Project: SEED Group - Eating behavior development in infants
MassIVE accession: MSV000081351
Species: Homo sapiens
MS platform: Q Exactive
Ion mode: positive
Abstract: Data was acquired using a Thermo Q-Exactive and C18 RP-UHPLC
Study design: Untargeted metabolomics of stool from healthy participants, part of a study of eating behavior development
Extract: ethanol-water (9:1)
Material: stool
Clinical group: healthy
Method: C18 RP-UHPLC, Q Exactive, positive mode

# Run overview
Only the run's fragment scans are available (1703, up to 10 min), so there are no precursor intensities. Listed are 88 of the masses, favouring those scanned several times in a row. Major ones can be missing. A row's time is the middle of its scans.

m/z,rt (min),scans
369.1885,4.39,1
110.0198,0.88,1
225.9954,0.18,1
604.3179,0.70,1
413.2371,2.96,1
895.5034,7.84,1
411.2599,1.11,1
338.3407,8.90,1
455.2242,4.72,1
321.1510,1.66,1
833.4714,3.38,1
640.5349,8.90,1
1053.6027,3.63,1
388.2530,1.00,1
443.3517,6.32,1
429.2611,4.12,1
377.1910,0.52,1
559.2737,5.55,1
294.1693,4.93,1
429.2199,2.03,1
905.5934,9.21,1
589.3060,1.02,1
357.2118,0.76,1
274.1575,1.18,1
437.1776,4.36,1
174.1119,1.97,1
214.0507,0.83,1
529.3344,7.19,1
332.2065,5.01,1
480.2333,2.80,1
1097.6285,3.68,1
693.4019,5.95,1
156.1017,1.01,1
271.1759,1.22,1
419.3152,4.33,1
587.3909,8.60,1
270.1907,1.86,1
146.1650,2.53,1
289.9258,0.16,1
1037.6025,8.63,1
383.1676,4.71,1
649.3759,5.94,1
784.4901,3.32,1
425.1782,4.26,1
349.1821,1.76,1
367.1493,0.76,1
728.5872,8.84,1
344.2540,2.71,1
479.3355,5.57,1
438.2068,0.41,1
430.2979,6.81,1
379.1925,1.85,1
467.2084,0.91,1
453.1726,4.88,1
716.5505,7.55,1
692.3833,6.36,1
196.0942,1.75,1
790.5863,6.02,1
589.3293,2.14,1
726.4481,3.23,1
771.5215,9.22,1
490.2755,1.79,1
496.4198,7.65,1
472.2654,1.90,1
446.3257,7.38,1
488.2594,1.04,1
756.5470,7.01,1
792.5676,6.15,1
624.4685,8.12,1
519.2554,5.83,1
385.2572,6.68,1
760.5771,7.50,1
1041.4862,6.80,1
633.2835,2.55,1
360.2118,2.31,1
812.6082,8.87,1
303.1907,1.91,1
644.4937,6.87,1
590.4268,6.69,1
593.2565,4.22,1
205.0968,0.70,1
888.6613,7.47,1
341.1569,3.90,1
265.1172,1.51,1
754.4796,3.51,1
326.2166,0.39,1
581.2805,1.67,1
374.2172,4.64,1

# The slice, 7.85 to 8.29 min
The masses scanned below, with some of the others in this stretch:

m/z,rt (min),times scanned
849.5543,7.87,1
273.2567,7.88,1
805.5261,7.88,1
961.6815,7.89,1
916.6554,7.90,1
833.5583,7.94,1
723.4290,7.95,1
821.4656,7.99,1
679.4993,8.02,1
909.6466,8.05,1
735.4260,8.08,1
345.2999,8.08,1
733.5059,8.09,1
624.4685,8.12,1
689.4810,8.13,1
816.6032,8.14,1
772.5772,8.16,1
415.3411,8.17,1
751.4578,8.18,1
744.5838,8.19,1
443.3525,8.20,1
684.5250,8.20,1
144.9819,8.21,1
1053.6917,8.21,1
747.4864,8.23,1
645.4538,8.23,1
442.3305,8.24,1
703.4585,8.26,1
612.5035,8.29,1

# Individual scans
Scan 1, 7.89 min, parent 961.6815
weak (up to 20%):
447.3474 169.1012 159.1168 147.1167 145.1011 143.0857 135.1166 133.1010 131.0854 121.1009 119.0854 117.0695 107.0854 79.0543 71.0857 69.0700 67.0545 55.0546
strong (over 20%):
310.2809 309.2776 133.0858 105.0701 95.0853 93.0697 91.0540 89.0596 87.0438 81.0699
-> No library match. No formula scored well. By mass alone: 95.0853 C7H11+, 93.0697 C7H9+, 89.0596 C4H9O2+, 87.0438 C4H7O2+, 81.0699 C6H9+. Possible markers: 89.0596 (polyethylene glycol unit).

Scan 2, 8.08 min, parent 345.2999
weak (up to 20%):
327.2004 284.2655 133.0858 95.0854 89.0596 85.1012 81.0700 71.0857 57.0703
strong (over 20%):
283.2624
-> [M+H]+ of C20H40O4; a weak lead is 2-(2-hydroxyethoxy)ethyl hexadecanoate, CCCCCCCCCCCCCCCC(=O)OCCOCCO or something close to it.

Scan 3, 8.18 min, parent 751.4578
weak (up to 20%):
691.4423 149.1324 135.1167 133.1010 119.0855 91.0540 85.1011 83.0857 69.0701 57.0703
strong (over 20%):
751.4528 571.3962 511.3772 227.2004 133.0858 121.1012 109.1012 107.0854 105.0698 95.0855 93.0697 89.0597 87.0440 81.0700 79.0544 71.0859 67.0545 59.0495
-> Best ion formula, uncertain: C41H67O12+. This scan alone may not settle the call.

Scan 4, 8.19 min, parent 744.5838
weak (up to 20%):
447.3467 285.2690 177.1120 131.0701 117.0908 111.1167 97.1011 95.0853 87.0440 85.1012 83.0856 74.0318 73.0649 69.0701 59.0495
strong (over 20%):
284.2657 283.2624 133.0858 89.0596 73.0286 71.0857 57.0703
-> Assigned ions: 283.2624 C18H35O2+, 89.0596 C4H9O2+, 73.0286 C3H5O2+, 71.0857 C5H11+. Likely CCCCCCCCCCCCCCCCOCCOCCOCCOCCOCCOCCOCCOCCOCCOCCOCCO or a close isomer (C38H78O12, [M+NH4]+).

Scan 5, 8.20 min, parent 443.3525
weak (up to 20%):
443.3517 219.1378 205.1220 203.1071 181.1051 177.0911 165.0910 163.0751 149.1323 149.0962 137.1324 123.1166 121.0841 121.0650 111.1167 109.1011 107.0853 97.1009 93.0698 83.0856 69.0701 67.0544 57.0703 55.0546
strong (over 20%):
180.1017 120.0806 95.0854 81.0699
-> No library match. No formula scored well. By mass alone: 120.0806 C8H10N+, 109.1011 C8H13+, 95.0854 C7H11+, 81.0699 C6H9+, 69.0701 C5H9+. Possible markers: 120.0806 (phenylalanine immonium).

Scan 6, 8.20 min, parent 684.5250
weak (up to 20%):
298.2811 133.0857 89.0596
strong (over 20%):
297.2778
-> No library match. Ranked ion formulas (unconfirmed): C35H74NO11+ 0.27. By mass alone: 89.0596 C4H9O2+. Possible markers: 89.0596 (polyethylene glycol unit).

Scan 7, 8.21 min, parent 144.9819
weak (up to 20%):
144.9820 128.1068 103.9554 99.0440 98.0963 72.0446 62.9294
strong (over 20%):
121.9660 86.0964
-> Likely inorganic or metal-containing ion. This scan alone may not settle the call.

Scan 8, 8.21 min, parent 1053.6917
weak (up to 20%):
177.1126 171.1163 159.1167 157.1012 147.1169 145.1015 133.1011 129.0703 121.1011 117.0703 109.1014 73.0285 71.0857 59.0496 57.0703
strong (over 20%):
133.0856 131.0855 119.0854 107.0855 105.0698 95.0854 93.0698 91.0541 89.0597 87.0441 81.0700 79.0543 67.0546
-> Best ion formula, uncertain: C52H102NaO19+. This ion alone may not settle the call.

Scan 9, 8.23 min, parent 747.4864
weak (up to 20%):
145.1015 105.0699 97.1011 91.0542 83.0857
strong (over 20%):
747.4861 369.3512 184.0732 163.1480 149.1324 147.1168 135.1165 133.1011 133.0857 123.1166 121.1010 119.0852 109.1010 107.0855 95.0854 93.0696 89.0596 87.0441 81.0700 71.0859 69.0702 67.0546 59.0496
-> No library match. No formula scored well. By mass alone: 121.1010 C9H13+, 109.1010 C8H13+, 95.0854 C7H11+, 89.0596 C4H9O2+, 81.0700 C6H9+. Possible markers: 89.0596 (polyethylene glycol unit).

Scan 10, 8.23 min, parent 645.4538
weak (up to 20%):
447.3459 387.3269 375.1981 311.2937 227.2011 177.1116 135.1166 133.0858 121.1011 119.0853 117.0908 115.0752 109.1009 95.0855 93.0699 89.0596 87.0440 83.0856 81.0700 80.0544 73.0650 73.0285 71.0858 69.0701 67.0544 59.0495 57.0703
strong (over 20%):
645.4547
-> Ion C33H66NaO10+, likely [M+Na]+ of C33H66O10; structure open. This ion alone may not settle the call.

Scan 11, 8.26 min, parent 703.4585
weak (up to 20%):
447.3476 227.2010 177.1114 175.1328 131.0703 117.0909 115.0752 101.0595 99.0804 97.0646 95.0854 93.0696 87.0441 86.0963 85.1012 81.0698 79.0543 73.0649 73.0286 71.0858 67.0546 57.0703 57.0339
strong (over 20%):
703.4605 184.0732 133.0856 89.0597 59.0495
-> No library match. No formula scored well. By mass alone: 89.0597 C4H9O2+, 87.0441 C4H7O2+, 81.0698 C6H9+, 59.0495 C3H7O+, 57.0339 C3H5O+. Possible markers: 89.0597 (polyethylene glycol unit).

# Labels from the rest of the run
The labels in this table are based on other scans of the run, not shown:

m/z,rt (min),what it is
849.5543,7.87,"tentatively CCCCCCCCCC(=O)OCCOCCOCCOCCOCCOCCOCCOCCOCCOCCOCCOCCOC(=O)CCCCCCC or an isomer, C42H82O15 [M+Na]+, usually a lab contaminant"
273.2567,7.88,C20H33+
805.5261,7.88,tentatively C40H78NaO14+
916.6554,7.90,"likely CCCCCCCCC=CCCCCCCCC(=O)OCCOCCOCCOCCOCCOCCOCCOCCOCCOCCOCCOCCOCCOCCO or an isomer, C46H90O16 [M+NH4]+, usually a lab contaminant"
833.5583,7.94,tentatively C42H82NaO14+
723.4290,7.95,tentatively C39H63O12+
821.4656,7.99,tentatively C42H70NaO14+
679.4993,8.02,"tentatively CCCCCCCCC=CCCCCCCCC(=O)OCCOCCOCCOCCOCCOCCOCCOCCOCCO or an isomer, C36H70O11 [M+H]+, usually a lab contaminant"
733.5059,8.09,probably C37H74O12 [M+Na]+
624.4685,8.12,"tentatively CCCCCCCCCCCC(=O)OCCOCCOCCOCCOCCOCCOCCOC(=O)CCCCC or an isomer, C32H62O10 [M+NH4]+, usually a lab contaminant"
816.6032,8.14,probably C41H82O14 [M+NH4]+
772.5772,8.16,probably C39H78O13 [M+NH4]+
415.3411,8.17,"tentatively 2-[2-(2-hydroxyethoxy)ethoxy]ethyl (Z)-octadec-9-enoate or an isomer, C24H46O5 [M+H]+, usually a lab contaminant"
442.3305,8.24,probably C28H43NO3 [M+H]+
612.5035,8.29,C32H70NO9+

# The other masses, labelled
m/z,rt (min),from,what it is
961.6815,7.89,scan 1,unlabelled
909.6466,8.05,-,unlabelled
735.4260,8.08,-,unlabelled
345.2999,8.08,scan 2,"tentatively 2-(2-hydroxyethoxy)ethyl hexadecanoate or an isomer, C20H40O4 [M+H]+, usually a lab contaminant"
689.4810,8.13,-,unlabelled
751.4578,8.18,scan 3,tentatively C41H67O12+
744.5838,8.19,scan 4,"likely CCCCCCCCCCCCCCCCOCCOCCOCCOCCOCCOCCOCCOCCOCCOCCOCCO or an isomer, C38H78O12 [M+NH4]+, usually a lab contaminant"
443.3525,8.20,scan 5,unlabelled
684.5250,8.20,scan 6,unlabelled
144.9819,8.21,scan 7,probably an inorganic or metal-containing ion
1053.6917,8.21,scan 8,tentatively C52H102NaO19+
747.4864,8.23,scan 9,unlabelled
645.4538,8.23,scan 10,probably C33H66O10 [M+Na]+
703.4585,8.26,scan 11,unlabelled